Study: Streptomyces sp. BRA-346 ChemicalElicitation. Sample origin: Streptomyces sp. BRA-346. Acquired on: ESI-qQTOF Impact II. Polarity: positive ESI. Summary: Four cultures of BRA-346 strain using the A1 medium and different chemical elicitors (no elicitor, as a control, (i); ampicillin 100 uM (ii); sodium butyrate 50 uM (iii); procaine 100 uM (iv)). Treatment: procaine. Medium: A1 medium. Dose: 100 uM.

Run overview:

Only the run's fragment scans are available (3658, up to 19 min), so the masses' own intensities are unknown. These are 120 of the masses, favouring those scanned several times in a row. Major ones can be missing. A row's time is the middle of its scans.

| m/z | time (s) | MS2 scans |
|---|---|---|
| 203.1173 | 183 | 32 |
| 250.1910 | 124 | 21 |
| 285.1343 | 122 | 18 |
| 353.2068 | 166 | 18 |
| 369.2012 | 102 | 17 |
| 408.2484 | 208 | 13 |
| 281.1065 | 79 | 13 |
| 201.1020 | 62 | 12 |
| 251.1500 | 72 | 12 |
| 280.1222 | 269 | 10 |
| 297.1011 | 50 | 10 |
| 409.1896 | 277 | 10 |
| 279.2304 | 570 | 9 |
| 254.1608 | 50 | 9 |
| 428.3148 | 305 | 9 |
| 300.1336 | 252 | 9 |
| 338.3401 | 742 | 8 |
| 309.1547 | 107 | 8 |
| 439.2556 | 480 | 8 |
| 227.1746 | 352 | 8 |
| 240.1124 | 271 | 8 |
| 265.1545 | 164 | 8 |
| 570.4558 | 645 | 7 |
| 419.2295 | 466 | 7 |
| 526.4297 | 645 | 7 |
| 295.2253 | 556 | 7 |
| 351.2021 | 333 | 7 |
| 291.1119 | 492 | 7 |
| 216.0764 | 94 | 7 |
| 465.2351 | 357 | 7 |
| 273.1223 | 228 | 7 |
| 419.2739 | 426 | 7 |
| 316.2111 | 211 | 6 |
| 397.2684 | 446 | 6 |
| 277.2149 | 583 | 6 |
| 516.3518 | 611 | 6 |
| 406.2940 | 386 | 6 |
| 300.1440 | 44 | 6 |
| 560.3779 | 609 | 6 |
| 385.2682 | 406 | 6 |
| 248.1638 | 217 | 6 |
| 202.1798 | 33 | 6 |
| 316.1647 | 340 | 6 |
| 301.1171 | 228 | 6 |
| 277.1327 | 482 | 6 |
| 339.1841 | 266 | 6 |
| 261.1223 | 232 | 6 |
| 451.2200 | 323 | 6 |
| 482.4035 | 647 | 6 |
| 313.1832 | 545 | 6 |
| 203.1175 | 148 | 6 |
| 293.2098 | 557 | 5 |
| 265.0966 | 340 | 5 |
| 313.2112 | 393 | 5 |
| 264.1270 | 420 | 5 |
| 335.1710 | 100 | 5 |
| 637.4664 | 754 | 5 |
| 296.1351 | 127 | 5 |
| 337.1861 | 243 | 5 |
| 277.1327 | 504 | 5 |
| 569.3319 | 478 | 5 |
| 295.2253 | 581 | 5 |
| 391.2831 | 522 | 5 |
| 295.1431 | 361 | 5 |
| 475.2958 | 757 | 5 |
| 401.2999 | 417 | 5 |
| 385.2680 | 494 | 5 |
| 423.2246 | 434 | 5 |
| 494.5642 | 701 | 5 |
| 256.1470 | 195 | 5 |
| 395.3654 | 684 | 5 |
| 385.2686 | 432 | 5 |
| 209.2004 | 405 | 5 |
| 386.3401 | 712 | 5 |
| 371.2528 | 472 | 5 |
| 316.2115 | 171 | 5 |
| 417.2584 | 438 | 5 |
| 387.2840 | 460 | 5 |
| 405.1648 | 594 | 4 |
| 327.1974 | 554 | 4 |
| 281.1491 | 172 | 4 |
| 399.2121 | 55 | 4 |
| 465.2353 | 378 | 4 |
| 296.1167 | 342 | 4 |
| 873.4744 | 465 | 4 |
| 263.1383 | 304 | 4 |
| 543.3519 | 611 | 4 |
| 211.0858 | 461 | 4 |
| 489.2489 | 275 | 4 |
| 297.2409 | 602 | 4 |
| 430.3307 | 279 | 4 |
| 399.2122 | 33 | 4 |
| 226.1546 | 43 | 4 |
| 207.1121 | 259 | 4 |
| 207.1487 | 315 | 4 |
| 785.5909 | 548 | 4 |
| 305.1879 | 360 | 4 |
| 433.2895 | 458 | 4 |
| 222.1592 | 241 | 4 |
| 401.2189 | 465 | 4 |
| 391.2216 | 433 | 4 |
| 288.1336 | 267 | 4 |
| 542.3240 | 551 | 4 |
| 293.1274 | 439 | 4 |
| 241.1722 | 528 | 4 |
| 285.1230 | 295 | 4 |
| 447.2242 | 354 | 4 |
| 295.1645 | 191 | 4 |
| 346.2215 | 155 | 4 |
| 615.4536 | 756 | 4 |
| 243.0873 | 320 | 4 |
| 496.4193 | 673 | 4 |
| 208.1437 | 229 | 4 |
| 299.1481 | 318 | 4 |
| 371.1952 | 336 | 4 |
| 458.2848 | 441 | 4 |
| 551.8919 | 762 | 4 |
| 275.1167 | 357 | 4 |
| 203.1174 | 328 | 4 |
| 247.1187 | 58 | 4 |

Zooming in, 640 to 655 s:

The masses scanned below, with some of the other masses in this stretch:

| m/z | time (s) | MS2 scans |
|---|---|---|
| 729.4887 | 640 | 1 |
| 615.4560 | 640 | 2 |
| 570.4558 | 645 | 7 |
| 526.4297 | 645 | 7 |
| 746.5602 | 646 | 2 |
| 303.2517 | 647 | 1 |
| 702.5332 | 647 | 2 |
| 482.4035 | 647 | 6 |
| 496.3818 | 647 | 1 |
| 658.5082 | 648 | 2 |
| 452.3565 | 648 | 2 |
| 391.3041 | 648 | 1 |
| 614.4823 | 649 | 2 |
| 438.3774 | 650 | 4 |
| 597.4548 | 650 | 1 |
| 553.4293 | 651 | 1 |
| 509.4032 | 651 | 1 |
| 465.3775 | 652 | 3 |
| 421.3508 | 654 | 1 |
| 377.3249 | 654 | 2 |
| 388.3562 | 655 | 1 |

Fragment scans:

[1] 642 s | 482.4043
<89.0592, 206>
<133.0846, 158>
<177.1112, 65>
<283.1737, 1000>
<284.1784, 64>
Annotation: Ion C25H56NO7+, likely [M+NH4]+ of C25H52O7; structure open. (p = 0.86).
Peak formulas, by exact mass:
m/z 283.1737 C12H27O7+
Chance of each structure for C25H52O7 [M+NH4]+:
CCCCCCCCCCCCCOCCOCCOCCOCCOCCOCCO (24%)
CCCCCCCCCCCC(C)OCCOCCOCCOCCOCCOCCO (in silico) (8%)
something else (68%)

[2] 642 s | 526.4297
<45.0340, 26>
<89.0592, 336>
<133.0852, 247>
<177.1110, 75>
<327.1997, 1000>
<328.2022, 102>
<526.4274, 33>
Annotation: Ion C27H60NO8+, likely [M+NH4]+ of C27H56O8; structure open. (p = 0.89).
Peak formulas, by exact mass:
m/z 327.1997 C14H31O8+
m/z 526.4274 precursor

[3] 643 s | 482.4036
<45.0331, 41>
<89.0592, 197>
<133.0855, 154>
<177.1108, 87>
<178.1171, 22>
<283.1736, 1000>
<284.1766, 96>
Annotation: Ion C25H56NO7+, likely [M+NH4]+ of C25H52O7; structure open. (p = 0.83). Class: Organooxygen compounds.
Peak formulas, by exact mass:
m/z 45.0331 C2H5O+
m/z 283.1736 C12H27O7+
Chance of each structure for C25H52O7 [M+NH4]+:
CCCCCCCCCCCCCOCCOCCOCCOCCOCCOCCO (12%)
CCCCCCCCCCCC(C)OCCOCCOCCOCCOCCOCCO (in silico) (7%)
something else (81%)

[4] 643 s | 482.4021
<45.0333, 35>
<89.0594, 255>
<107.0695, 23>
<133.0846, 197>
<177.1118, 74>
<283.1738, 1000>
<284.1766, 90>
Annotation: Ion C25H56NO7+, likely [M+NH4]+ of C25H52O7; structure open. (p = 0.84).
Peak formulas, by exact mass:
m/z 283.1738 C12H27O7+
Chance of each structure for C25H52O7 [M+NH4]+:
CCCCCCCCCCCCCOCCOCCOCCOCCOCCOCCO (12%)
CCCCCCCCCCCC(C)OCCOCCOCCOCCOCCOCCO (in silico) (7%)
something else (81%)

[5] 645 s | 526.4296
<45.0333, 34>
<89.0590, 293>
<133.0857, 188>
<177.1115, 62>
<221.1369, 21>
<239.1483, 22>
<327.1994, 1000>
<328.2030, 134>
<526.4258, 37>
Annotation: Ion C27H60NO8+, likely [M+NH4]+ of C27H56O8; structure open. (p = 0.89).
Peak formulas, by exact mass:
m/z 327.1994 C14H31O8+
m/z 526.4258 precursor

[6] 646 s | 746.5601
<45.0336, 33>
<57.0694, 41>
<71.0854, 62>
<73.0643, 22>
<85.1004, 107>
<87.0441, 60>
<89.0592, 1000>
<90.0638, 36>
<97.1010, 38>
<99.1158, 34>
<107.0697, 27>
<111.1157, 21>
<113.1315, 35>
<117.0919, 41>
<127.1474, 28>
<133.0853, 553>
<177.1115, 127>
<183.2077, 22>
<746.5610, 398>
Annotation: Tentatively CCCCCCCCCCCCCOCCOCCOCCOCCOCCOCCOCCOCCOCCOCCOCCOCCO or a related isomer (C37H76O13, [M+NH4]+). (p = 0.50).
Peak formulas, by exact mass:
m/z 57.0694 C4H9+
m/z 71.0854 C5H11+
m/z 85.1004 C6H13+
m/z 87.0441 C4H7O2+
m/z 89.0592 C4H9O2+
m/z 117.0919 C6H13O2+
m/z 133.0853 C6H13O3+
m/z 177.1115 C8H17O4+
m/z 746.5610 precursor
Chance of each structure for C37H76O13 [M+NH4]+:
CCCCCCCCCCCCCOCCOCCOCCOCCOCCOCCOCCOCCOCCOCCOCCOCCO (37%)
CC(C)CCCCCCCCCCOCCOCCOCCOCCOCCOCCOCCOCCOCCOCCOCCOCCO (4%)
something else (59%)

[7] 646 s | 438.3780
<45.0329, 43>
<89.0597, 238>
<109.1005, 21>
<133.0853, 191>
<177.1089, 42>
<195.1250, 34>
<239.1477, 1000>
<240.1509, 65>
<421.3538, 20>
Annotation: Ion C23H52NO6+, likely [M+NH4]+ of C23H48O6; structure open. (p = 0.87). Class: Organooxygen compounds.
Peak formulas, by exact mass:
m/z 45.0329 C2H5O+
m/z 239.1477 C10H23O6+
Chance of each structure for C23H48O6 [M+NH4]+:
2-[2-[2-[2-(2-tridecoxyethoxy)ethoxy]ethoxy]ethoxy]ethanol, CCCCCCCCCCCCCOCCOCCOCCOCCOCCO (13%)
CCCCCCCCCCCC(C)OCCOCCOCCOCCOCCO (in silico) (8%)
CCCCCCCC(CCCCC)OCCOCCOCCOCCOCCO (3%)
something else (76%)

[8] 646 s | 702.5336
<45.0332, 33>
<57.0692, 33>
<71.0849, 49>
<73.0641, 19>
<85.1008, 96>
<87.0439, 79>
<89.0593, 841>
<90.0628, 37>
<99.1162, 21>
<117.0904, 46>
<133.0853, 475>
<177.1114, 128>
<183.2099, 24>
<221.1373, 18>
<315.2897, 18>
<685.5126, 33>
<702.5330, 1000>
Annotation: Ion C35H76NO12+, likely [M+NH4]+ of C35H72O12; structure open. (p = 0.94).
Peak formulas, by exact mass:
m/z 71.0849 C5H11+
m/z 85.1008 C6H13+
m/z 87.0439 C4H7O2+
m/z 89.0593 C4H9O2+
m/z 117.0904 C6H13O2+
m/z 133.0853 C6H13O3+
m/z 177.1114 C8H17O4+
m/z 702.5330 precursor

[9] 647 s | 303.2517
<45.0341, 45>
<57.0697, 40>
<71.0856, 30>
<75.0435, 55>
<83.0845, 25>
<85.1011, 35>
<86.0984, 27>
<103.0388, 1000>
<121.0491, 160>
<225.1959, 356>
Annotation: Ion C17H35O4+, likely [M+H]+ of C17H34O4; structure open. (p = 0.97).
Peak formulas, by exact mass:
m/z 45.0341 C2H5O+
m/z 57.0697 C4H9+
m/z 75.0435 C3H7O2+
m/z 103.0388 C4H7O3+
m/z 121.0491 C4H9O4+
Chance of each structure for C17H34O4 [M+H]+:
CCCCCCCCCCCCCOC(=O)COCCO (in silico) (7%)
2-(2-tridecoxyethoxy)acetic acid, CCCCCCCCCCCCCOCCOCC(=O)O (4%)
something else (89%)

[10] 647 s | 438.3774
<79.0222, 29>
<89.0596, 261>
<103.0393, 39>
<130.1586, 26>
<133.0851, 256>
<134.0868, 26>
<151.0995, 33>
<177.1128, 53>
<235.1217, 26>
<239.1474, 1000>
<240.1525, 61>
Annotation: Ion C23H52NO6+, likely [M+NH4]+ of C23H48O6; structure open. (p = 0.88). Class: Organooxygen compounds.
Peak formulas, by exact mass:
m/z 239.1474 C10H23O6+
Chance of each structure for C23H48O6 [M+NH4]+:
2-[2-[2-[2-(2-tridecoxyethoxy)ethoxy]ethoxy]ethoxy]ethanol, CCCCCCCCCCCCCOCCOCCOCCOCCOCCO (13%)
CCCCCCCCCCCC(C)OCCOCCOCCOCCOCCO (in silico) (8%)
CCCCCCCC(CCCCC)OCCOCCOCCOCCOCCO (3%)
something else (76%)

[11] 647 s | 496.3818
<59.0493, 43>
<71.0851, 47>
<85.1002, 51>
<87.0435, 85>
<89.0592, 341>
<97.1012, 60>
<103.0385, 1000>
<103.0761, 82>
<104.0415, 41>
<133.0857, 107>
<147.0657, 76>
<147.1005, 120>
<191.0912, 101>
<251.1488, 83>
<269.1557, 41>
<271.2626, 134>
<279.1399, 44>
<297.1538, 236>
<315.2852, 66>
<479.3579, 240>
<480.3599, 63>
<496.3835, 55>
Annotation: Ion C25H54NO8+, likely [M+NH4]+ of C25H50O8; structure open. (p = 0.97).
Peak formulas, by exact mass:
m/z 59.0493 C3H7O+
m/z 71.0851 C5H11+
m/z 85.1002 C6H13+
m/z 87.0435 C4H7O2+
m/z 89.0592 C4H9O2+
m/z 97.1012 C7H13+
m/z 103.0385 C4H7O3+
m/z 103.0761 C5H11O2+
m/z 133.0857 C6H13O3+
m/z 147.0657 C6H11O4+
m/z 147.1005 C7H15O3+
m/z 191.0912 C8H15O5+
m/z 251.1488 C11H23O6+
m/z 271.2626 C17H35O2+
m/z 297.1538 C12H25O8+
m/z 479.3579 C25H51O8+
m/z 496.3835 precursor
Chance of each structure for C25H50O8 [M+NH4]+:
CCCCCCCCCCCCCOCCOCCOCCOCCOCCOCC(=O)O (28%)
something else (72%)

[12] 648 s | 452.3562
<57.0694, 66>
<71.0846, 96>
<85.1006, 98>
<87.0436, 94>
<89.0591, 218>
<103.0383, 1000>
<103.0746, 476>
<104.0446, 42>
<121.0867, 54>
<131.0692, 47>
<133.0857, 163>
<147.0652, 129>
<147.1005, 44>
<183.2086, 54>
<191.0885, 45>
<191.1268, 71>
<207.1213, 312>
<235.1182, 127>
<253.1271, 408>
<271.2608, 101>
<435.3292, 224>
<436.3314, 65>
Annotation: Tentatively CCCCCCCCCCCCCOCCOCCOCCOCCOCC(=O)O or a related isomer (C23H46O7, [M+NH4]+). (p = 0.57).
Peak formulas, by exact mass:
m/z 57.0694 C4H9+
m/z 71.0846 C5H11+
m/z 85.1006 C6H13+
m/z 87.0436 C4H7O2+
m/z 89.0591 C4H9O2+
m/z 103.0383 C4H7O3+
m/z 103.0746 C5H11O2+
m/z 121.0867 C5H13O3+
m/z 131.0692 C6H11O3+
m/z 133.0857 C6H13O3+
m/z 147.0652 C6H11O4+
m/z 147.1005 C7H15O3+
m/z 191.1268 C9H19O4+
m/z 207.1213 C9H19O5+
m/z 235.1182 C10H19O6+
m/z 253.1271 C10H21O7+
m/z 271.2608 C17H35O2+
m/z 435.3292 C23H47O7+

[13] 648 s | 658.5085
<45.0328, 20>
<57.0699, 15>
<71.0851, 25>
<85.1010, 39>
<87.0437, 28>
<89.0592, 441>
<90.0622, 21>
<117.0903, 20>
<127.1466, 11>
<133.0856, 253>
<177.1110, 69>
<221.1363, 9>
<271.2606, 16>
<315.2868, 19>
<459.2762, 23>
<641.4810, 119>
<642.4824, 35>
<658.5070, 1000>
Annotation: Level 3: related to the [M+NH4]+ ion of Polidocanol, CCCCCCCCCCCCOCCOCCOCCOCCOCCOCCOCCOCCOCCO, with +C3H6O (+58.0419 Da). So [M+NH4]+ of C33H68O11. The formula is firmer than the structure.
Peak formulas, by exact mass:
m/z 45.0328 C2H5O+
m/z 57.0699 C4H9+
m/z 71.0851 C5H11+
m/z 85.1010 C6H13+
m/z 87.0437 C4H7O2+
m/z 89.0592 C4H9O2+
m/z 117.0903 C6H13O2+
m/z 127.1466 C9H19+
m/z 133.0856 C6H13O3+
m/z 177.1110 C8H17O4+
m/z 221.1363 C10H21O5+
m/z 271.2606 C17H35O2+
m/z 315.2868 C19H39O3+
m/z 641.4810 C33H69O11+
m/z 658.5070 precursor

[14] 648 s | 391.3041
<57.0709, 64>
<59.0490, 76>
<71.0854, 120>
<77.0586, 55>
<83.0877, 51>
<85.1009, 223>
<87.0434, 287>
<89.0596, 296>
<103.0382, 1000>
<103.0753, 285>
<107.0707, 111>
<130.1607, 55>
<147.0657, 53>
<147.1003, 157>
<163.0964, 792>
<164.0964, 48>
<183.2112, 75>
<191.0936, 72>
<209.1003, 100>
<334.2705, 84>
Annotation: Ion C21H43O6+, likely [M+H]+ of C21H42O6; structure open. (p = 0.88).
Peak formulas, by exact mass:
m/z 57.0709 C4H9+
m/z 59.0490 C3H7O+
m/z 71.0854 C5H11+
m/z 77.0586 C3H9O2+
m/z 85.1009 C6H13+
m/z 87.0434 C4H7O2+
m/z 103.0382 C4H7O3+
m/z 103.0753 C5H11O2+
m/z 107.0707 C4H11O3+
m/z 147.0657 C6H11O4+
m/z 147.1003 C7H15O3+
m/z 163.0964 C7H15O4+
m/z 183.2112 C13H27+
m/z 209.1003 C8H17O6+
Chance of each structure for C21H42O6 [M+H]+:
2-[2-[2-(2-tridecoxyethoxy)ethoxy]ethoxy]acetic acid, CCCCCCCCCCCCCOCCOCCOCCOCC(=O)O (18%)
tridecyl 2-[2-[2-(2-hydroxyethoxy)ethoxy]ethoxy]acetate, CCCCCCCCCCCCCOC(=O)COCCOCCOCCO (9%)
something else (73%)

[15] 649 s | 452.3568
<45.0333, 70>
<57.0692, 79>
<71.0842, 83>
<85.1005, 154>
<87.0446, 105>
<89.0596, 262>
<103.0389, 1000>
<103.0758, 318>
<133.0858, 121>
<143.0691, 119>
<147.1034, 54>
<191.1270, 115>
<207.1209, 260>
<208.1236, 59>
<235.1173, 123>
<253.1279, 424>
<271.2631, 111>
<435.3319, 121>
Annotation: Tentatively CCCCCCCCCCCCCOCCOCCOCCOCCOCC(=O)O or a related isomer (C23H46O7, [M+NH4]+). (p = 0.55).
Peak formulas, by exact mass:
m/z 45.0333 C2H5O+
m/z 57.0692 C4H9+
m/z 71.0842 C5H11+
m/z 85.1005 C6H13+
m/z 87.0446 C4H7O2+
m/z 89.0596 C4H9O2+
m/z 103.0389 C4H7O3+
m/z 103.0758 C5H11O2+
m/z 133.0858 C6H13O3+
m/z 143.0691 C7H11O3+
m/z 191.1270 C9H19O4+
m/z 207.1209 C9H19O5+
m/z 235.1173 C10H19O6+
m/z 253.1279 C10H21O7+
m/z 271.2631 C17H35O2+
m/z 435.3319 C23H47O7+

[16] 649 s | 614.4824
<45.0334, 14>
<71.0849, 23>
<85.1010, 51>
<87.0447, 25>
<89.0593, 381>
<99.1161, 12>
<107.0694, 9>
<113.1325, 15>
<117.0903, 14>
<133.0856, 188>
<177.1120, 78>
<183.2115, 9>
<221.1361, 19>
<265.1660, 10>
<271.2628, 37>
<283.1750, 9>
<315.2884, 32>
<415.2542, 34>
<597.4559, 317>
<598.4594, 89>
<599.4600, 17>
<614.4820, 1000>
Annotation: Tentatively CCCCCCCCCCCCCOCCOCCOCCOCCOCCOCCOCCOCCOCCO or a related isomer (C31H64O10, [M+NH4]+). (p = 0.51).
Peak formulas, by exact mass:
m/z 71.0849 C5H11+
m/z 85.1010 C6H13+
m/z 87.0447 C4H7O2+
m/z 89.0593 C4H9O2+
m/z 133.0856 C6H13O3+
m/z 177.1120 C8H17O4+
m/z 221.1361 C10H21O5+
m/z 271.2628 C17H35O2+
m/z 315.2884 C19H39O3+
m/z 415.2542 C18H39O10+
m/z 597.4559 C31H65O10+
m/z 614.4820 precursor
Chance of each structure for C31H64O10 [M+NH4]+:
CCCCCCCCCCCCCOCCOCCOCCOCCOCCOCCOCCOCCOCCO (37%)
CC(C)CCCCCCCCCCOCCOCCOCCOCCOCCOCCOCCOCCOCCO (6%)
CCCCCCCCCCC(C)COCCOCCOCCOCCOCCOCCOCCOCCOCCO (4%)
something else (53%)

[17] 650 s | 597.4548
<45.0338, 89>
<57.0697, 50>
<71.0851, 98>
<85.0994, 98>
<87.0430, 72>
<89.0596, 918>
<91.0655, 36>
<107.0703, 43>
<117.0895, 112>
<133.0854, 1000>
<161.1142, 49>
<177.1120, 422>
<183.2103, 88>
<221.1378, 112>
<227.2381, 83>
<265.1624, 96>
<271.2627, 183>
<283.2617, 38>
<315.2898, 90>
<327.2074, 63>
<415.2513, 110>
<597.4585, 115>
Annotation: Elutes with scan 16, and the two masses fit one molecule, C31H64O10, as [M+NH4]+ there and [M+H]+ here. That would make the ion C31H65O10+.
Peak formulas, by exact mass:
m/z 45.0338 C2H5O+
m/z 57.0697 C4H9+
m/z 71.0851 C5H11+
m/z 87.0430 C4H7O2+
m/z 89.0596 C4H9O2+
m/z 107.0703 C4H11O3+
m/z 117.0895 C6H13O2+
m/z 133.0854 C6H13O3+
m/z 177.1120 C8H17O4+
m/z 183.2103 C13H27+
m/z 221.1378 C10H21O5+
m/z 265.1624 C12H25O6+
m/z 271.2627 C17H35O2+
m/z 315.2898 C19H39O3+
m/z 415.2513 C18H39O10+
m/z 597.4585 precursor
Chance of each structure for C31H64O10 [M+H]+:
CCCCCCCCCCCCCOCCOCCOCCOCCOCCOCCOCCOCCOCCO (15%)
something else (85%)

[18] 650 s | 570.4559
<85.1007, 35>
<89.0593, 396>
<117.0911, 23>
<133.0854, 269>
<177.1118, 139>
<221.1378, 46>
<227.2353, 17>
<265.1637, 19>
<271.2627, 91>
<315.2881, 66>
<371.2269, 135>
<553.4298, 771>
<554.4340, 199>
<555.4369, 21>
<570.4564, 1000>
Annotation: Ion C29H64NO9+, likely [M+NH4]+ of C29H60O9; structure open. (p = 0.97).
Peak formulas, by exact mass:
m/z 85.1007 C6H13+
m/z 89.0593 C4H9O2+
m/z 133.0854 C6H13O3+
m/z 177.1118 C8H17O4+
m/z 221.1378 C10H21O5+
m/z 271.2627 C17H35O2+
m/z 371.2269 C16H35O9+
m/z 553.4298 C29H61O9+
m/z 570.4564 precursor
Chance of each structure for C29H60O9 [M+NH4]+:
CCCCCCCCCCCCCOCCOCCOCCOCCOCCOCCOCCOCCO (33%)
CC(C)CCCCCCCCCCOCCOCCOCCOCCOCCOCCOCCOCCO (7%)
something else (60%)

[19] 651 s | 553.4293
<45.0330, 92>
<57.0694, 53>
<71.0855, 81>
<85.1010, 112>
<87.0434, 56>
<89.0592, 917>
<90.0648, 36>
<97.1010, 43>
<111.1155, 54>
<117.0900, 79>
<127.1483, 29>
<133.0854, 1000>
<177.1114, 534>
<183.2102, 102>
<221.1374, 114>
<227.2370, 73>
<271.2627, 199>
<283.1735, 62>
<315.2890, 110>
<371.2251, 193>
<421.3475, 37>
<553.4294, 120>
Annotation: Ion C29H61O9+, likely [M+H]+ of C29H60O9; structure open. (p = 0.79).
Peak formulas, by exact mass:
m/z 45.0330 C2H5O+
m/z 57.0694 C4H9+
m/z 71.0855 C5H11+
m/z 85.1010 C6H13+
m/z 87.0434 C4H7O2+
m/z 89.0592 C4H9O2+
m/z 97.1010 C7H13+
m/z 111.1155 C8H15+
m/z 117.0900 C6H13O2+
m/z 133.0854 C6H13O3+
m/z 177.1114 C8H17O4+
m/z 183.2102 C13H27+
m/z 221.1374 C10H21O5+
m/z 227.2370 C15H31O+
m/z 271.2627 C17H35O2+
m/z 283.1735 C12H27O7+
m/z 315.2890 C19H39O3+
m/z 371.2251 C16H35O9+
m/z 553.4294 precursor
Chance of each structure for C29H60O9 [M+H]+:
CCCCCCCCCCCC(C)OCCOCCOCCOCCOCCOCCOCCOCCO (14%)
CCCCCCCCCCCCCOCCOCCOCCOCCOCCOCCOCCOCCO (11%)
something else (75%)

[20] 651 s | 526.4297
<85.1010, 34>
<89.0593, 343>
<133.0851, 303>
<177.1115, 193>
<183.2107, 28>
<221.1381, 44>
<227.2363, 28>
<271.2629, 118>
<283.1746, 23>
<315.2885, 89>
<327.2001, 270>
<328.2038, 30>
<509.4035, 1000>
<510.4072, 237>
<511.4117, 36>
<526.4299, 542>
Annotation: Ion C27H60NO8+, likely [M+NH4]+ of C27H56O8; structure open. (p = 0.92).
Peak formulas, by exact mass:
m/z 271.2629 C17H35O2+
m/z 327.2001 C14H31O8+
m/z 509.4035 C27H57O8+
m/z 526.4299 precursor
Chance of each structure for C27H56O8 [M+NH4]+:
CCCCCCCCCCCCCOCCOCCOCCOCCOCCOCCOCCO (23%)
CC(C)CCCCCCCCCCOCCOCCOCCOCCOCCOCCOCCO (16%)
something else (61%)

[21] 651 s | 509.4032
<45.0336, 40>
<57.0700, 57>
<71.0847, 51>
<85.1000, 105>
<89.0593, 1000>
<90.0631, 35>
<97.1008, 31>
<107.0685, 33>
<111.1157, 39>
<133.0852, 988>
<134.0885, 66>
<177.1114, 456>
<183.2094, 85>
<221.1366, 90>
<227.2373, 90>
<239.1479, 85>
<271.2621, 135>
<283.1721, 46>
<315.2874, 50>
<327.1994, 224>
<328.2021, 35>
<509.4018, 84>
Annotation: Ion C27H57O8+, likely [M+H]+ of C27H56O8; structure open. (p = 0.88).
Peak formulas, by exact mass:
m/z 57.0700 C4H9+
m/z 71.0847 C5H11+
m/z 85.1000 C6H13+
m/z 183.2094 C13H27+
m/z 227.2373 C15H31O+
m/z 239.1479 C10H23O6+
m/z 271.2621 C17H35O2+
m/z 315.2874 C19H39O3+
m/z 327.1994 C14H31O8+
m/z 509.4018 precursor
Chance of each structure for C27H56O8 [M+H]+:
CCCCCCCCCCCCCOCCOCCOCCOCCOCCOCCOCCO (27%)
CC(C)CCCCCCCCCCOCCOCCOCCOCCOCCOCCOCCO (11%)
something else (62%)

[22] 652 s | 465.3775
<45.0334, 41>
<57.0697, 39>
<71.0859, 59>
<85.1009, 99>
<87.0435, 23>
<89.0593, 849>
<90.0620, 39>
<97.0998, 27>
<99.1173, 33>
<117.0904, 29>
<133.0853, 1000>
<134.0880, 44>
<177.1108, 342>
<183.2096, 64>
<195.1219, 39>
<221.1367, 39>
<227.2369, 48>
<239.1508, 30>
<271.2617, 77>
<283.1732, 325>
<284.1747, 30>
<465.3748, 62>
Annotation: Appears at about the same time as scan 1, and the two masses fit one molecule, C25H52O7, as [M+NH4]+ there and [M+H]+ here. Tentatively CCCCCCCCCCCCCOCCOCCOCCOCCOCCOCCO or a related isomer (C25H52O7, [M+H]+). (p = 0.50).
Peak formulas, by exact mass:
m/z 45.0334 C2H5O+
m/z 71.0859 C5H11+
m/z 85.1009 C6H13+
m/z 183.2096 C13H27+
m/z 227.2369 C15H31O+
m/z 271.2617 C17H35O2+
m/z 283.1732 C12H27O7+
m/z 465.3748 precursor
Chance of each structure for C25H52O7 [M+H]+:
CCCCCCCCCCCCCOCCOCCOCCOCCOCCOCCO (42%)
CC(C)CCCCCCCCCCOCCOCCOCCOCCOCCOCCO (5%)
something else (53%)

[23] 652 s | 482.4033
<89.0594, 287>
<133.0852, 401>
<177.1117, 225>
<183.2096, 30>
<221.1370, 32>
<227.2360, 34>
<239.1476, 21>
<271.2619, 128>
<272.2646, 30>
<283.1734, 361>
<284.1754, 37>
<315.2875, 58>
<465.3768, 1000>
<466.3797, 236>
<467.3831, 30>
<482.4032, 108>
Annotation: Comes out with scan 22, and the two masses fit one molecule, C25H52O7, as [M+H]+ there and [M+NH4]+ here. The ion is then C25H56NO7+.
Peak formulas, by exact mass:
m/z 283.1734 C12H27O7+
m/z 465.3768 C25H53O7+
m/z 482.4032 precursor
Chance of each structure for C25H52O7 [M+NH4]+:
CCCCCCCCCCCCCOCCOCCOCCOCCOCCOCCO (33%)
CC(C)CCCCCCCCCCOCCOCCOCCOCCOCCOCCO (15%)
something else (52%)

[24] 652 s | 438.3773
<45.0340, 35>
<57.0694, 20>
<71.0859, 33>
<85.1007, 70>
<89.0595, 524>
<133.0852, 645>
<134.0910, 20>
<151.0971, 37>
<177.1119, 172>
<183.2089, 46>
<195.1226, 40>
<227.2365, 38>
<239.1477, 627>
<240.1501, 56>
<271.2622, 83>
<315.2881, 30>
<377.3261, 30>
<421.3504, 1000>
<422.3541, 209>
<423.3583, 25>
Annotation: Ion C23H52NO6+, likely [M+NH4]+ of C23H48O6; structure open. (p = 0.98).
Peak formulas, by exact mass:
m/z 85.1007 C6H13+
m/z 183.2089 C13H27+
m/z 195.1226 C8H19O5+
m/z 239.1477 C10H23O6+
m/z 421.3504 C23H49O6+

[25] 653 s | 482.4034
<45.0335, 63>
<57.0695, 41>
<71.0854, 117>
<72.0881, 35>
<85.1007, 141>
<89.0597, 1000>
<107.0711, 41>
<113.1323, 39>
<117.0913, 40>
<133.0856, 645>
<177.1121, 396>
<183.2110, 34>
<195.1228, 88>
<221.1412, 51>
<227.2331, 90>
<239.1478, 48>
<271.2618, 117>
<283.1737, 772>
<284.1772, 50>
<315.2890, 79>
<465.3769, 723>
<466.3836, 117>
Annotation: Comes out with scan 22, and together they fit one molecule, C25H52O7, as [M+H]+ there and [M+NH4]+ here. The ion is then C25H56NO7+.
Peak formulas, by exact mass:
m/z 45.0335 C2H5O+
m/z 57.0695 C4H9+
m/z 71.0854 C5H11+
m/z 85.1007 C6H13+
m/z 107.0711 C4H11O3+
m/z 195.1228 C8H19O5+
m/z 239.1478 C10H23O6+
m/z 283.1737 C12H27O7+
m/z 465.3769 C25H53O7+
Chance of each structure for C25H52O7 [M+NH4]+:
CCCCCCCCCCCCCOCCOCCOCCOCCOCCOCCO (33%)
CC(C)CCCCCCCCCCOCCOCCOCCOCCOCCOCCO (15%)
something else (52%)

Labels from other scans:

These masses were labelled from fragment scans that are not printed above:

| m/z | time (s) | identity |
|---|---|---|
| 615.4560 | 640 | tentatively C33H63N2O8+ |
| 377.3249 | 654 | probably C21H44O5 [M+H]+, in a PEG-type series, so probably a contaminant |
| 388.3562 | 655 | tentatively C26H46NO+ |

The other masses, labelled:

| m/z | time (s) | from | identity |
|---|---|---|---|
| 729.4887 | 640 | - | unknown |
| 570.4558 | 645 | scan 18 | probably C29H60O9 [M+NH4]+ |
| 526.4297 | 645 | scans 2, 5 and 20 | probably C27H56O8 [M+NH4]+ |
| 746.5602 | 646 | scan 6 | tentatively CCCCCCCCCCCCCOCCOCCOCCOCCOCCOCCOCCOCCOCCOCCOCCOCCO or an isomer, C37H76O13 [M+NH4]+, usually a lab contaminant |
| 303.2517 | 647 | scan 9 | probably C17H34O4 [M+H]+ |
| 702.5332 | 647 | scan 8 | probably C35H72O12 [M+NH4]+ |
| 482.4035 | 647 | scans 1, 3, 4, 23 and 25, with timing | probably [M+NH4]+ of the molecule that gives 465.3775 (tentatively CCCCCCCCCCCCCOCCOCCOCCOCCOCCOCCO or an isomer), usually a lab contaminant |
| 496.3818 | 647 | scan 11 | probably C25H50O8 [M+NH4]+ |
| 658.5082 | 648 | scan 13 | probably C33H68O11 [M+NH4]+ |
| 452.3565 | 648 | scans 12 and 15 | tentatively CCCCCCCCCCCCCOCCOCCOCCOCCOCC(=O)O or an isomer, C23H46O7 [M+NH4]+, usually a lab contaminant |
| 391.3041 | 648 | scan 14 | probably C21H42O6 [M+H]+ |
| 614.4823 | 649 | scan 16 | tentatively CCCCCCCCCCCCCOCCOCCOCCOCCOCCOCCOCCOCCOCCO or an isomer, C31H64O10 [M+NH4]+, usually a lab contaminant |
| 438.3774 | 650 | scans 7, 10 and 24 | probably C23H48O6 [M+NH4]+ |
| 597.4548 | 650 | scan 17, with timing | probably [M+H]+ of the molecule that gives 614.4823 (tentatively CCCCCCCCCCCCCOCCOCCOCCOCCOCCOCCOCCOCCOCCO or an isomer), usually a lab contaminant |
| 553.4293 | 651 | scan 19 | probably C29H60O9 [M+H]+, in a PEG-type series, so probably a contaminant |
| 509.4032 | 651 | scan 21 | probably C27H56O8 [M+H]+, in a PEG-type series, so probably a contaminant |
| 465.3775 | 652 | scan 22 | tentatively CCCCCCCCCCCCCOCCOCCOCCOCCOCCOCCO or an isomer, C25H52O7 [M+H]+, usually a lab contaminant |
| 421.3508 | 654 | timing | probably [M+H]+ of the molecule that gives 438.3774 (C23H48O6) |

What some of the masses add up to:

- At 649 s, 2 masses probably come from one molecule, tentatively CCCCCCCCCCCCCOCCOCCOCCOCCOCCOCCOCCOCCOCCO or an isomer (C31H64O10), usually a lab contaminant: 614.4823 [M+NH4]+ and 597.4548 [M+H]+.
- At 650 s, 2 masses probably come from one molecule, C23H48O6: 438.3774 [M+NH4]+ and 421.3508 [M+H]+.
- At 652 s, 2 masses probably come from one molecule, tentatively CCCCCCCCCCCCCOCCOCCOCCOCCOCCOCCO or an isomer (C25H52O7), usually a lab contaminant: 465.3775 [M+H]+ and 482.4035 [M+NH4]+.